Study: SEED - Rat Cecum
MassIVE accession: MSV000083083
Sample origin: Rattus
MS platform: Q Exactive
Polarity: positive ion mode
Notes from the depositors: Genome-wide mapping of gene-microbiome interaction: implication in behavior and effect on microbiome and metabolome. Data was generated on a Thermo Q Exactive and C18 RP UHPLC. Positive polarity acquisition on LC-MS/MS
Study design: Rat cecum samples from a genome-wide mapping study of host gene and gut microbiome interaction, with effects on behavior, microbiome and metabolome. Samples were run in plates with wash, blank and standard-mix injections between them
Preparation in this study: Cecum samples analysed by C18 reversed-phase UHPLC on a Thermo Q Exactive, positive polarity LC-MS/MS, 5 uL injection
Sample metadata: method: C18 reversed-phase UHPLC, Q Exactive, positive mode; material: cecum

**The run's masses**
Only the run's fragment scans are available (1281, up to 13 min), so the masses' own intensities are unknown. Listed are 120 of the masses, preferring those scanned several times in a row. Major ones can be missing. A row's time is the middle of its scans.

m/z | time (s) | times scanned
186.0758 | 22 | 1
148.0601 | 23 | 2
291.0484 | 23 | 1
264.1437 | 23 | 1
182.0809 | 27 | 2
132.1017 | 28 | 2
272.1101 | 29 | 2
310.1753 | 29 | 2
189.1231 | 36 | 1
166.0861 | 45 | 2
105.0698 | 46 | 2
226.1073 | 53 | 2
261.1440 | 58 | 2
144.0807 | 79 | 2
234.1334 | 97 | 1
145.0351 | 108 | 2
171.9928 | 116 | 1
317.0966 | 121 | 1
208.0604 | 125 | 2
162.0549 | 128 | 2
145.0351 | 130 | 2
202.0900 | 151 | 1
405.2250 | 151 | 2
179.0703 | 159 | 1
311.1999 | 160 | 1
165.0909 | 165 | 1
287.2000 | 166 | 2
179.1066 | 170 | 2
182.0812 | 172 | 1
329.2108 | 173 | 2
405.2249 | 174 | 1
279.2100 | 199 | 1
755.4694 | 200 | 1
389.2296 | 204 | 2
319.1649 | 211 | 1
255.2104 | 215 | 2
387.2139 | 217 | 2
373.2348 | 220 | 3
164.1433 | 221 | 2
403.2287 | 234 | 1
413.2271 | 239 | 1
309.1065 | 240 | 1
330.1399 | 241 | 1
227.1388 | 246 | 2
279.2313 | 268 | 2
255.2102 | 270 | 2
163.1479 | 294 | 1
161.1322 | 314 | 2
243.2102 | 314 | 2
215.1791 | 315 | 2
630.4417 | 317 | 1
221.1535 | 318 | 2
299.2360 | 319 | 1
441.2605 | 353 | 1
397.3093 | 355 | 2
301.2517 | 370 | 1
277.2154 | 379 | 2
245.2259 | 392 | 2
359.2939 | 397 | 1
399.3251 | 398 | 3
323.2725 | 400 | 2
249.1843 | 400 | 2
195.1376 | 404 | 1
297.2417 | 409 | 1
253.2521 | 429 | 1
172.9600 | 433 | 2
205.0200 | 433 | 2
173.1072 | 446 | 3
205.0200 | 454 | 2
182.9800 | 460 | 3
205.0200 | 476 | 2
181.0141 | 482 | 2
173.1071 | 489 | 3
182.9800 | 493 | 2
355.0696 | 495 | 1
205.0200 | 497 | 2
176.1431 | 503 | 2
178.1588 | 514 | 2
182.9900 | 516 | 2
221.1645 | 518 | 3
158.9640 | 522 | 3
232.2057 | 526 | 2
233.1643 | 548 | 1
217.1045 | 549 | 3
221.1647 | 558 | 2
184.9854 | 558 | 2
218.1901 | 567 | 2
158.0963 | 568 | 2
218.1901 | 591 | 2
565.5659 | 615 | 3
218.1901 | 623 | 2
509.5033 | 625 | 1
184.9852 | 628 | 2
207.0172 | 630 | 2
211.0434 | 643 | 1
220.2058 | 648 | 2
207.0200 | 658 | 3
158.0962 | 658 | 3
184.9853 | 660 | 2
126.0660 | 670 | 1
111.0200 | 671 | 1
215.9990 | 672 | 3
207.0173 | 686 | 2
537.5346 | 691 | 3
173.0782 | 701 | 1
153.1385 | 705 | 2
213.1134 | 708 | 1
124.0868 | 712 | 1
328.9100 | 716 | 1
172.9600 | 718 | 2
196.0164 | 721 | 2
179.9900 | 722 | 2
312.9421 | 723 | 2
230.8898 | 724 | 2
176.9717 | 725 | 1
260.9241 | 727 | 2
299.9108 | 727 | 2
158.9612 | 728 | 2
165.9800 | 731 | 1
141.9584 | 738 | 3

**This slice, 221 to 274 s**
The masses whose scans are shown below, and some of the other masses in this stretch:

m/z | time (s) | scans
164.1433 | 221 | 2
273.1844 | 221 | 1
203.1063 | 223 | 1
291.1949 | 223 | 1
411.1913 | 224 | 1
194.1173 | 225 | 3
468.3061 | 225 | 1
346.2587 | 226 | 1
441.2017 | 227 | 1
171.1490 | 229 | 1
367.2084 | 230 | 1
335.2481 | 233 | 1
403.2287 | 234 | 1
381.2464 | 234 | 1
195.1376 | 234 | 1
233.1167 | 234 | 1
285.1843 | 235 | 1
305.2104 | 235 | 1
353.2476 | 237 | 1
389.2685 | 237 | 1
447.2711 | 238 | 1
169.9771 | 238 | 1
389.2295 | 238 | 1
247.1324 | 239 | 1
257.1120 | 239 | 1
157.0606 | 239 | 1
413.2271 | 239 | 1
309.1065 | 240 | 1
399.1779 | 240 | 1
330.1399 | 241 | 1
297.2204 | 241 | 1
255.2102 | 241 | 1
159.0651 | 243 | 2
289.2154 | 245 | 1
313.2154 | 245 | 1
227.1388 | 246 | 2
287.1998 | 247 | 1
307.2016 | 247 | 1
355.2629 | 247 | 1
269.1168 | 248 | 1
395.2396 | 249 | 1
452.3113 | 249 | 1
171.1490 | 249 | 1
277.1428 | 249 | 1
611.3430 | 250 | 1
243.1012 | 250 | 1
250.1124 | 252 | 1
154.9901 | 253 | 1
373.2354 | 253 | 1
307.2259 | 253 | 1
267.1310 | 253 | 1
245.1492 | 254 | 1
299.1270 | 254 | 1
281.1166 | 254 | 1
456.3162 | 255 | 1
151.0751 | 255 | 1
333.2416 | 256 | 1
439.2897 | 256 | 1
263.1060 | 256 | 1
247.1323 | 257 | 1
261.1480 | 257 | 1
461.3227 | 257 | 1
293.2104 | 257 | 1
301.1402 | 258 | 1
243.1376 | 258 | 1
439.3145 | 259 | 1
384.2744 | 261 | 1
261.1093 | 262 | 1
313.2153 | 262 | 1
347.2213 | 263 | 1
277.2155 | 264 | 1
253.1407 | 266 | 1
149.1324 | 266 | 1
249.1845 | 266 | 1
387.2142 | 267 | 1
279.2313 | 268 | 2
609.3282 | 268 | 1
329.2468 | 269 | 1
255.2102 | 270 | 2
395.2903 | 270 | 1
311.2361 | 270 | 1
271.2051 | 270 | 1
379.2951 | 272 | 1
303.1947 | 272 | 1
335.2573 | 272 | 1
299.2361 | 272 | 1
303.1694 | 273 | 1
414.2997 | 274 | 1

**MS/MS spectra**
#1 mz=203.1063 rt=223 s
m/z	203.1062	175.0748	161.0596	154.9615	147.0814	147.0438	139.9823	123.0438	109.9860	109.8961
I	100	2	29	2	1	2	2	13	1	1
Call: Ion formula C13H15O2+; adduct and structure open. Estimated probability 0.99.
Possible structures for C13H16O3 [M+H-H2O]+ (probability): 10% spiro[3,4-dihydrochromene-2,1'-cyclopentane]-4,7-diol, Oc1ccc2c(c1)OC1(CCCC1)CC2O; 90% not listed
Assigned peaks: 203.1062: C13H15O2+ (precursor); 175.0748: C11H11O2+; 161.0596: C10H9O2+; 147.0438: C9H7O2+; 123.0438: C7H7O2+

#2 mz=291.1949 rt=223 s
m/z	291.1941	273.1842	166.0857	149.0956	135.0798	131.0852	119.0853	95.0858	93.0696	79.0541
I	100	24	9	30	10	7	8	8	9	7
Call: Ion formula C18H27O3+; adduct and structure open. Estimated probability 1.00.
Assigned peaks: 291.1941: C18H27O3+ (precursor); 273.1842: C18H25O2+; 149.0956: C10H13O+; 135.0798: C9H11O+; 131.0852: C10H11+; 119.0853: C9H11+; 95.0858: C7H11+; 93.0696: C7H9+; 79.0541: C6H7+

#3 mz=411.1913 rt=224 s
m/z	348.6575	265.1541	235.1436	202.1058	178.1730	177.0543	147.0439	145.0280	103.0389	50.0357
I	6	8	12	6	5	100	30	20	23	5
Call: [M+H]+ of C23H26N2O5; best candidate, uncertain: COc1cc(C=CC(=O)NCCCCNC(=O)C=Cc2ccc(O)cc2)ccc1O. Estimated probability 0.70. Class: Cinnamic acids and derivatives.
Possible structures for C23H26N2O5 [M+H]+ (probability): 70% COc1cc(C=CC(=O)NCCCCNC(=O)C=Cc2ccc(O)cc2)ccc1O; 4% Coumaroyl feruloylputrescine, COc1cc(C=CC(=O)N(CCCCN)C(=O)C=Cc2ccc(O)cc2)ccc1O; 26% not listed
Assigned peaks: 265.1541: C14H21N2O3+; 235.1436: C13H19N2O2+; 177.0543: C10H9O3+; 147.0439: C9H7O2+; 145.0280: C9H5O2+; 103.0389: C4H7O3+

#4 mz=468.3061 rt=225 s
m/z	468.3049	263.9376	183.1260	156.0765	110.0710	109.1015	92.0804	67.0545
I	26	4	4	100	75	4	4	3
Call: Ion C24H42N3O6+, likely [M+H]+ of C24H41N3O6; structure open. Estimated probability 0.89.
Assigned peaks: 468.3049: C24H42N3O6+ (precursor); 156.0765: C6H10N3O2+; 110.0710: C5H8N3+

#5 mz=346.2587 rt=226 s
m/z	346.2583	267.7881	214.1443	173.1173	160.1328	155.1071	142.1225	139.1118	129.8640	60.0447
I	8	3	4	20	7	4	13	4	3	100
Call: Best ion formula, uncertain: C18H36NO5+. This scan alone may not settle the call. Estimated probability 0.82.
Assigned peaks: 346.2583: C18H36NO5+ (precursor); 173.1173: C9H17O3+; 160.1328: C8H18NO2+; 142.1225: C8H16NO+; 60.0447: C2H6NO+

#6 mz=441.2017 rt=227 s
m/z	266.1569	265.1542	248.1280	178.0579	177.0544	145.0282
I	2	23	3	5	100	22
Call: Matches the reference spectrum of Diferuloyl putrescine. Formula C24H28N2O6, ion [M+H]+, structure COc1cc(C=CC(=O)NCCCCNC(=O)C=Cc2ccc(O)c(OC)c2)ccc1O.
Assigned peaks: 265.1542: C14H21N2O3+ (piece *NCCCCNC(=O)C=Cc1ccc(O)c(OC)c1); 248.1280: C14H18NO3+ (piece *CCCCNC(=O)C=Cc1ccc(O)c(OC)c1); 177.0544: C10H9O3+ feruloyl acylium; 145.0282: C9H5O2+

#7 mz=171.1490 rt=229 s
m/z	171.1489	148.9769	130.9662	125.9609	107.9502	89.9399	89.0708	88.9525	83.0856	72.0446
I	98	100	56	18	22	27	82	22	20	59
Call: Best ion formula, uncertain: C9H19N2O+.

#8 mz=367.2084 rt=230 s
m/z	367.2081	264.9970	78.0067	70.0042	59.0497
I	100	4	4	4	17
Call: Best ion formula, uncertain: C18H32NaO6+. This scan alone may not settle the call. Estimated probability 0.82.
Assigned peaks: 367.2081: C18H32NaO6+ (precursor); 59.0497: C3H7O+

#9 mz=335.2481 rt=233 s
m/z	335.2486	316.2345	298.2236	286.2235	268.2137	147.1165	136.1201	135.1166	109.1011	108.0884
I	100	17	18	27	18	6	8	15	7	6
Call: Low-mass fragments fit 147.1165 C11H15+, 135.1166 C10H15+, 109.1011 C8H13+.

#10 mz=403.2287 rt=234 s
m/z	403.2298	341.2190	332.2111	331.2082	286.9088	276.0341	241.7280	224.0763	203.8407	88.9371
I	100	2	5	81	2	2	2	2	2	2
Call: Best ion formula, uncertain: C18H36NaO8+. This scan alone may not settle the call. Estimated probability 0.78.
Assigned peaks: 403.2298: C18H36NaO8+ (precursor); 331.2082: C15H32NaO6+

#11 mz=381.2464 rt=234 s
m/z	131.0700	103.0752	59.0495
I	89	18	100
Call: Ion C18H37O8+, likely [M+H]+ of C18H36O8; structure open. Estimated probability 0.96.
Possible structures for C18H36O8 [M+H]+ (probability): 18% CC(O)COC(C)COC(C)COC(C)COC(C)COC(C)C(=O)O (in silico); 5% CC(O)COC(C)COC(C)COC(C)C(=O)OC(C)COC(C)CO; 3% CC(O)COC(C)COC(C)COC(C)COC(C)COCCC(=O)O; 74% not listed
Assigned peaks: 131.0700: C6H11O3+; 103.0752: C5H11O2+; 59.0495: C3H7O+

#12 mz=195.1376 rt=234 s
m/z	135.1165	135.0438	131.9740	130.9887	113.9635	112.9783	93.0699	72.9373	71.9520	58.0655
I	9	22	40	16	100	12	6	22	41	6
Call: Ion C12H19O2+, likely [M+H]+ of C12H18O2; structure open. Some main peaks are unassigned, so the spectrum may be mixed.

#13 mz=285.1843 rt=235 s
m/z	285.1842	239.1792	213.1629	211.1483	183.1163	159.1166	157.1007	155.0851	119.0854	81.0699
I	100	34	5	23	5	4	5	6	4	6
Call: Ion formula C19H25O2+; adduct and structure open. Estimated probability 1.00.
Assigned peaks: 285.1842: C19H25O2+ (precursor); 239.1792: C18H23+; 213.1629: C16H21+; 211.1483: C16H19+; 183.1163: C14H15+; 159.1166: C12H15+; 157.1007: C12H13+; 155.0851: C12H11+; 119.0854: C9H11+; 81.0699: C6H9+

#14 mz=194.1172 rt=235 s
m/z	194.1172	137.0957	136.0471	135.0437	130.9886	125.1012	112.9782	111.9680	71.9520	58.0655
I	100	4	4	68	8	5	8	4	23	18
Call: Ion C11H16NO2+, likely [M]+ of C11H16NO2; structure open. Estimated probability 0.81.
Possible structures for C11H16NO2 [M]+ (probability): 48% (4-carboxyphenyl)methyl-trimethylazanium, C[N+](C)(C)Cc1ccc(C(=O)O)cc1; 3% (3-carboxyphenyl)methyl-trimethylazanium, C[N+](C)(C)Cc1cccc(C(=O)O)c1; 49% not listed
Assigned peaks: 194.1172: C11H16NO2+ (precursor); 137.0957: C9H13O+; 135.0437: C8H7O2+; 58.0655: C3H8N+

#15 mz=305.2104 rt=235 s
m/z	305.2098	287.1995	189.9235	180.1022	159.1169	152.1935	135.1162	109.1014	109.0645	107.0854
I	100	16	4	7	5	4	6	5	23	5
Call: Ion formula C19H29O3+; adduct and structure open. Estimated probability 0.94.
Assigned peaks: 305.2098: C19H29O3+ (precursor); 287.1995: C19H27O2+; 159.1169: C12H15+; 135.1162: C10H15+; 109.1014: C8H13+; 109.0645: C7H9O+; 107.0854: C8H11+

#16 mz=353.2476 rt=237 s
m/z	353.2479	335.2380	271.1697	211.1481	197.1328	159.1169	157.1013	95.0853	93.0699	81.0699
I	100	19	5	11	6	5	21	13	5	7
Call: Ion formula C24H33O2+; adduct and structure open. Estimated probability 0.96.
Assigned peaks: 353.2479: C24H33O2+ (precursor); 271.1697: C18H23O2+; 211.1481: C16H19+; 197.1328: C15H17+; 159.1169: C12H15+; 157.1013: C12H13+; 95.0853: C7H11+; 93.0699: C7H9+; 81.0699: C6H9+

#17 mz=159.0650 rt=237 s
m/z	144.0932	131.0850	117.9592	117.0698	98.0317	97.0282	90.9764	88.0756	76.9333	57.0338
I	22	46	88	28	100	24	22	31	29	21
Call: Best ion formula, uncertain: C7H11O4+. This scan alone may not settle the call.

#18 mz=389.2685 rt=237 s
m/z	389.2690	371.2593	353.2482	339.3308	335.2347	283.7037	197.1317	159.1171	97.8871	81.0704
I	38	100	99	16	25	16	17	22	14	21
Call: Ion formula C24H37O4+; adduct and structure open.

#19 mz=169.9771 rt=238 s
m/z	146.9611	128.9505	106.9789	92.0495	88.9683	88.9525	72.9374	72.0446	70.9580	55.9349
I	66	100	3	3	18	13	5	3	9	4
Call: Likely inorganic or metal-containing ion. Estimated probability 0.80.

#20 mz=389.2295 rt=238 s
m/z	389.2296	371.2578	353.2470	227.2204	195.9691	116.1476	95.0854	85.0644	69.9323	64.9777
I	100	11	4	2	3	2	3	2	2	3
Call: Best ion formula, uncertain: C21H34NaO5+. This scan alone may not settle the call.

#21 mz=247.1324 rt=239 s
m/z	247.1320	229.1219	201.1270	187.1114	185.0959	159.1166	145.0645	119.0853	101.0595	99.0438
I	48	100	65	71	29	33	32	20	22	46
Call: Ion formula C15H19O3+; adduct and structure open. Estimated probability 1.00.
Assigned peaks: 247.1320: C15H19O3+ (precursor); 229.1219: C15H17O2+; 201.1270: C14H17O+; 187.1114: C13H15O+; 185.0959: C13H13O+; 159.1166: C12H15+; 145.0645: C10H9O+; 119.0853: C9H11+; 101.0595: C5H9O2+; 99.0438: C5H7O2+

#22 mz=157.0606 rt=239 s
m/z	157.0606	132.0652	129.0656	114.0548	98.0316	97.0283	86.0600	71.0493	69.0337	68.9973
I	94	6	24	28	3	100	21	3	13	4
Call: Ion formula C6H9N2O3+; adduct and structure open. Estimated probability 1.00. Class: Diazines. Possibly formed in the source.
Assigned peaks: 157.0606: C6H9N2O3+ (precursor); 129.0656: C5H9N2O2+; 114.0548: C5H8NO2+; 97.0283: C5H5O2+; 86.0600: C4H8NO+; 69.0337: C4H5O+; 68.9973: C3HO2+

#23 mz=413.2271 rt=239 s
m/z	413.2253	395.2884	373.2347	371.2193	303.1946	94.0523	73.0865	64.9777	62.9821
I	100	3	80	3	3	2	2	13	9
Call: Unknown.

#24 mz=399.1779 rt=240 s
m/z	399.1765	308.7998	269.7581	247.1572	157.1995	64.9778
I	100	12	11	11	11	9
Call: Best ion formula, uncertain: C21H28NaO6+. This scan alone may not settle the call.

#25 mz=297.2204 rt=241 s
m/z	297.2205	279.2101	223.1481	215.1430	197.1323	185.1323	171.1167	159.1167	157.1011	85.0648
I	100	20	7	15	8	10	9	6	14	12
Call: Ion formula C21H29O+; adduct and structure open. Estimated probability 0.96. Class: Steroids and steroid derivatives.
Assigned peaks: 297.2205: C21H29O+ (precursor); 279.2101: C21H27+; 223.1481: C17H19+; 215.1430: C15H19O+; 197.1323: C15H17+; 185.1323: C14H17+; 171.1167: C13H15+; 159.1167: C12H15+; 157.1011: C12H13+; 85.0648: C5H9O+

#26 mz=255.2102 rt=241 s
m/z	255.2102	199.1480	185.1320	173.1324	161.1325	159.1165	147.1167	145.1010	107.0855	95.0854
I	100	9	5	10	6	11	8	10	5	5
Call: Ion formula C19H27+; adduct and structure open. Estimated probability 1.00.
Assigned peaks: 255.2102: C19H27+ (precursor); 199.1480: C15H19+; 185.1320: C14H17+; 173.1324: C13H17+; 161.1325: C12H17+; 159.1165: C12H15+; 147.1167: C11H15+; 145.1010: C11H13+; 107.0855: C8H11+; 95.0854: C7H11+

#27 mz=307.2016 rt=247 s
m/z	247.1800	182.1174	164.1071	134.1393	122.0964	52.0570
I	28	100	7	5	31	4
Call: Ion C17H27N2O3+, likely [M+H]+ of C17H26N2O3; structure open. Estimated probability 0.79.
Assigned peaks: 247.1800: C15H23N2O+; 182.1174: C10H16NO2+; 164.1071: C10H14NO+; 122.0964: C8H12N+

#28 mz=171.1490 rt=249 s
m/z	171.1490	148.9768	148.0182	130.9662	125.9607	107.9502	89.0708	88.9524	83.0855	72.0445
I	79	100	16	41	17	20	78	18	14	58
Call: Best ion formula, uncertain: C9H19N2O+.

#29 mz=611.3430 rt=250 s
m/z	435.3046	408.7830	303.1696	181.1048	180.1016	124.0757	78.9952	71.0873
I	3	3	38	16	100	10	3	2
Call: Ion C33H47N4O7+, likely [M+H]+ of C33H46N4O7; structure open. Estimated probability 0.85. Class: Tetrapyrroles and derivatives.
Assigned peaks: 303.1696: C17H23N2O3+; 180.1016: C10H14NO2+; 124.0757: C7H10NO+

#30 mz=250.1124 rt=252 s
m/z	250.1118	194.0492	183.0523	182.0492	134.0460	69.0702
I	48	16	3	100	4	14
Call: [M+H]+ of C11H15N5S; best candidate, uncertain: N-(3-methylbut-2-enyl)-2-methylsulfanyl-7H-purin-6-amine, CSc1nc(NCC=C(C)C)c2[nH]cnc2n1. Estimated probability 0.62.
Possible structures for C11H15N5S [M+H]+ (probability): 62% N-(3-methylbut-2-enyl)-2-methylsulfanyl-7H-purin-6-amine, CSc1nc(NCC=C(C)C)c2[nH]cnc2n1; 38% not listed
Assigned peaks: 250.1118: C11H16N5S+ (precursor); 194.0492: C7H8N5S+; 182.0492: C6H8N5S+; 134.0460: C5H4N5+; 69.0702: C5H9+

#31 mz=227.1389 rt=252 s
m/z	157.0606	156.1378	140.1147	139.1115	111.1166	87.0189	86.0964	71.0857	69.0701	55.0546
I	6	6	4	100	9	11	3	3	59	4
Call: [M+H]+ of C11H18N2O3; best candidate, uncertain: pentobarbital, CCCC(C)C1(CC)C(=O)NC(=O)NC1=O. Estimated probability 0.66.
Possible structures for C11H18N2O3 [M+H]+ (probability): 66% pentobarbital, CCCC(C)C1(CC)C(=O)NC(=O)NC1=O; 20% Amobarbital, CCC1(CCC(C)C)C(=O)N=C(O)NC1=O; 14% not listed
Assigned peaks: 157.0606: C6H9N2O3+; 156.1378: C9H18NO+; 139.1115: C9H15O+; 111.1166: C8H15+; 87.0189: C2H3N2O2+; 69.0701: C5H9+; 55.0546: C4H7+

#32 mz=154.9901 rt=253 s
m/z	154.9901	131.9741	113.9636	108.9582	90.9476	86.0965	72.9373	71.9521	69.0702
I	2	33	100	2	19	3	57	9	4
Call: Likely inorganic or metal-containing ion. Estimated probability 0.80.

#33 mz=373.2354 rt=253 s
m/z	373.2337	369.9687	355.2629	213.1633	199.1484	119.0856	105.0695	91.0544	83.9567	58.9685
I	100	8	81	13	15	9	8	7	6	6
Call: Best ion formula, uncertain: C21H34NaO4+. This scan alone may not settle the call.

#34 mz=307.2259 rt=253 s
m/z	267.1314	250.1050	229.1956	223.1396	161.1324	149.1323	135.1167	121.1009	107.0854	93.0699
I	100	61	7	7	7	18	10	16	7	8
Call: Best ion formula, uncertain: C19H31O3+. Some main peaks are unassigned, so the spectrum may be mixed.

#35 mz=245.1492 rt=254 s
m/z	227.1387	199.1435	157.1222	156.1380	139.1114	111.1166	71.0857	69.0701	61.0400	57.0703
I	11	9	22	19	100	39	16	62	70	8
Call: [M+H]+ of C11H20N2O4; best candidate, uncertain: 2-(carbamoylcarbamoyl)-2-ethyl-3-methylhexanoic acid, CCCC(C)C(CC)(C(=O)O)C(=O)NC(N)=O. Estimated probability 0.67. Class: Carboxylic acids and derivatives.
Possible structures for C11H20N2O4 [M+H]+ (probability): 67% 2-(carbamoylcarbamoyl)-2-ethyl-3-methylhexanoic acid, CCCC(C)C(CC)(C(=O)O)C(=O)NC(N)=O; 33% not listed
Assigned peaks: 227.1387: C11H19N2O3+; 199.1435: C10H19N2O2+; 157.1222: C9H17O2+; 156.1380: C9H18NO+; 139.1114: C9H15O+; 111.1166: C8H15+; 71.0857: C5H11+; 69.0701: C5H9+; 57.0703: C4H9+

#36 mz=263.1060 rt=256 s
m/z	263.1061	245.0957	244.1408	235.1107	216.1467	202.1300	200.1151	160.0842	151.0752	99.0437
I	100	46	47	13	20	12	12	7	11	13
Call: Ion formula C18H15O2+; adduct and structure open.

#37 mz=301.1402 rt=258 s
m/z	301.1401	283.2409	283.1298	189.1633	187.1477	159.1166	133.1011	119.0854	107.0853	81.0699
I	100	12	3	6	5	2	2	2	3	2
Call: Best ion formula, uncertain: C16H22NaO4+. This scan alone may not settle the call. Estimated probability 0.80.
Assigned peaks: 301.1401: C16H22NaO4+ (precursor); 283.1298: C16H20NaO3+; 189.1633: C14H21+; 187.1477: C14H19+; 159.1166: C12H15+; 133.1011: C10H13+; 119.0854: C9H11+; 107.0853: C8H11+; 81.0699: C6H9+

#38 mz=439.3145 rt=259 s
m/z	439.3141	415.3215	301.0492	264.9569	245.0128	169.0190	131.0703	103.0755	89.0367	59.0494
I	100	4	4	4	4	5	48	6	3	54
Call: Low-mass fragments fit 131.0703 C6H11O3+, 103.0755 C5H11O2+, 59.0494 C3H7O+.

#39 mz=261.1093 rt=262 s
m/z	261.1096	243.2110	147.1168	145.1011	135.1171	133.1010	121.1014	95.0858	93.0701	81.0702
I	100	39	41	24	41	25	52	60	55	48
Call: Ion C13H18NaO4+, likely [M+Na]+ of C13H18O4; structure open. Estimated probability 0.73.
Assigned peaks: 261.1096: C13H18NaO4+ (precursor); 147.1168: C11H15+; 145.1011: C11H13+; 135.1171: C10H15+; 133.1010: C10H13+; 121.1014: C9H13+; 95.0858: C7H11+; 93.0701: C7H9+; 81.0702: C6H9+

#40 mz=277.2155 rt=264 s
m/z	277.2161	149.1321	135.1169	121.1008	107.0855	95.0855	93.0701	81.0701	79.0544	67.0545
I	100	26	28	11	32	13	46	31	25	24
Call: Probably FA 18:3;O, C18H30O3, as [M+H-H2O]+. Estimated probability 0.71.
Assigned peaks: 277.2161: C18H29O2+ (precursor); 149.1321: C11H17+; 135.1169: C10H15+; 121.1008: C9H13+; 107.0855: C8H11+; 95.0855: C7H11+; 93.0701: C7H9+; 81.0701: C6H9+; 79.0544: C6H7+; 67.0545: C5H7+

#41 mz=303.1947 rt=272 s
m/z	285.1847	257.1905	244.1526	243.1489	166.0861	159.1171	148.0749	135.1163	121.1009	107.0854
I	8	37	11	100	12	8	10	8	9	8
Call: Mass differences fit CH2O2 to 257.1905. Low-mass fragments fit 159.1171 C12H15+, 135.1163 C10H15+, 121.1009 C9H13+, 107.0854 C8H11+.

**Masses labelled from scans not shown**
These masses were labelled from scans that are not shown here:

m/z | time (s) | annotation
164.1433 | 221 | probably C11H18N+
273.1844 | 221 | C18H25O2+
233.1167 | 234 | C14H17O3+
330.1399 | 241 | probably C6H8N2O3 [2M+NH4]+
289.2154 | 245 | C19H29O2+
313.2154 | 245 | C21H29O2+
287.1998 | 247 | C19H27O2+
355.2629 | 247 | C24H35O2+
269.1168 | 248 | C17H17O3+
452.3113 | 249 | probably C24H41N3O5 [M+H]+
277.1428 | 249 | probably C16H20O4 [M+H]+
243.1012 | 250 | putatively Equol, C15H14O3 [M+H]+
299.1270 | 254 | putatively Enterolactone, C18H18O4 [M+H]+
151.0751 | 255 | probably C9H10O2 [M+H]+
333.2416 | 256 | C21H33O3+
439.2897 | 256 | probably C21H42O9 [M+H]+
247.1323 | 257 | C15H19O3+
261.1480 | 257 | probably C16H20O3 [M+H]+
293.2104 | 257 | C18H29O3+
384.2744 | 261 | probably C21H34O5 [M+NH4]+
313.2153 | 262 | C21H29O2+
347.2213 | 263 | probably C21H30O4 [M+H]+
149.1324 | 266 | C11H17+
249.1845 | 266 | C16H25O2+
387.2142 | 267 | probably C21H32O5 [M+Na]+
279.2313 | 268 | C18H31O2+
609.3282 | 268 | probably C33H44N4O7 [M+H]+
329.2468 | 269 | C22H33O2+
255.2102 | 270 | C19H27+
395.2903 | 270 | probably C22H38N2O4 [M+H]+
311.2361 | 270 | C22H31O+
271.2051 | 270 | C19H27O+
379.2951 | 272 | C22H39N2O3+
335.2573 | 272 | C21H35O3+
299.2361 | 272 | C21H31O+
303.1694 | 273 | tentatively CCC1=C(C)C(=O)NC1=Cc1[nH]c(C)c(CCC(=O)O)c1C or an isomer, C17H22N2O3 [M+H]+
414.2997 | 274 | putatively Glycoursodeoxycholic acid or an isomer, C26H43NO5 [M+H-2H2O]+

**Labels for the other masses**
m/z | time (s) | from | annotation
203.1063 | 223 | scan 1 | C13H15O2+
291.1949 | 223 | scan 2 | C18H27O3+
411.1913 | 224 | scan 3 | tentatively COc1cc(C=CC(=O)NCCCCNC(=O)C=Cc2ccc(O)cc2)ccc1O, C23H26N2O5 [M+H]+
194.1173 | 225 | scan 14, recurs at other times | probably C11H16NO2 [M]+ (perhaps background, or a peak's tail)
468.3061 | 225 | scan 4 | probably C24H41N3O6 [M+H]+
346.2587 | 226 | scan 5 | tentatively C18H36NO5+
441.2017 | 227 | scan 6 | putatively Diferuloyl putrescine, C24H28N2O6 [M+H]+
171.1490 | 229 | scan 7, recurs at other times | tentatively C9H19N2O+ (perhaps background, or a peak's tail)
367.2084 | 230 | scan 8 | tentatively C18H32NaO6+
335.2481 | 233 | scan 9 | not assigned
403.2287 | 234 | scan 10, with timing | probably [M+Na]+ of the molecule that gives 381.2464 (C18H36O8)
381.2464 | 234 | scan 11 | probably C18H36O8 [M+H]+
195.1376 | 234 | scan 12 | probably C12H18O2 [M+H]+ (the spectrum may be mixed)
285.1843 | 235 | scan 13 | C19H25O2+
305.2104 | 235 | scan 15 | C19H29O3+
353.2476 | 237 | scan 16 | C24H33O2+
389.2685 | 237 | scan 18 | probably C24H37O4+
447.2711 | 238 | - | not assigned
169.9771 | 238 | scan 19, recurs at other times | probably an inorganic or metal-containing ion (perhaps background, or a peak's tail)
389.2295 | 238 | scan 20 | tentatively C21H34NaO5+
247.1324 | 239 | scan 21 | C15H19O3+
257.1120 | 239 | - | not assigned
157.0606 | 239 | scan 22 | C6H9N2O3+
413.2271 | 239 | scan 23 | not assigned
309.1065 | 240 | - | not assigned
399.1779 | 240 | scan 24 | tentatively C21H28NaO6+
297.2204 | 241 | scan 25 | C21H29O+
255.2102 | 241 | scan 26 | C19H27+
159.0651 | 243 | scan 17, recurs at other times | tentatively C7H11O4+ (perhaps background, or a peak's tail)
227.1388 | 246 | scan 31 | tentatively pentobarbital, C11H18N2O3 [M+H]+
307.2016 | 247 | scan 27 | probably C17H26N2O3 [M+H]+
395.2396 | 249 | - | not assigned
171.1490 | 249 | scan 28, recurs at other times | tentatively C9H19N2O+ (perhaps background, or a peak's tail)
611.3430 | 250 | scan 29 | probably C33H46N4O7 [M+H]+
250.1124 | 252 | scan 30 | tentatively N-(3-methylbut-2-enyl)-2-methylsulfanyl-7H-purin-6-amine, C11H15N5S [M+H]+
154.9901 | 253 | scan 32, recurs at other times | probably an inorganic or metal-containing ion (perhaps background, or a peak's tail)
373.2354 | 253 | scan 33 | tentatively C21H34NaO4+
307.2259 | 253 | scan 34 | tentatively C19H31O3+ (the spectrum may be mixed)
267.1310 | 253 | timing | probably [M+Na]+ of the molecule that gives 245.1492 (C11H20N2O4)
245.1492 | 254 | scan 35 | tentatively 2-(carbamoylcarbamoyl)-2-ethyl-3-methylhexanoic acid, C11H20N2O4 [M+H]+
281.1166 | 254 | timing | probably [M+H-H2O]+ of the molecule that gives 299.1270 (putatively Enterolactone)
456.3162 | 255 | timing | probably [M+NH4]+ of the molecule that gives 439.2897 (C21H42O9)
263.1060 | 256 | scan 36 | probably C18H15O2+
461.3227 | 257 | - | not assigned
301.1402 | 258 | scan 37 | tentatively C16H22NaO4+
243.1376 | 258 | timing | probably [M+H-H2O]+ of the molecule that gives 261.1480 (C16H20O3)
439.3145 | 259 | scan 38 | not assigned
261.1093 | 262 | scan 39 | probably C13H18O4 [M+Na]+
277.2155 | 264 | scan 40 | likely FA 18:3;O, C18H30O3 [M+H-H2O]+
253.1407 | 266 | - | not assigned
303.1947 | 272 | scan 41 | not assigned

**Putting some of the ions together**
- At 234 s, 2 masses probably come from one molecule, C18H36O8: 381.2464 [M+H]+ and 403.2287 [M+Na]+.
- At 254 s, 2 masses probably come from one molecule, tentatively 2-(carbamoylcarbamoyl)-2-ethyl-3-methylhexanoic acid (C11H20N2O4): 245.1492 [M+H]+ and 267.1310 [M+Na]+.
- At 254 s, 2 masses probably come from one molecule, putatively Enterolactone (C18H18O4): 299.1270 [M+H]+ and 281.1166 [M+H-H2O]+.
- At 256 s, 2 masses probably come from one molecule, C21H42O9: 439.2897 [M+H]+ and 456.3162 [M+NH4]+.
- At 257 s, 2 masses probably come from one molecule, C16H20O3: 261.1480 [M+H]+ and 243.1376 [M+H-H2O]+.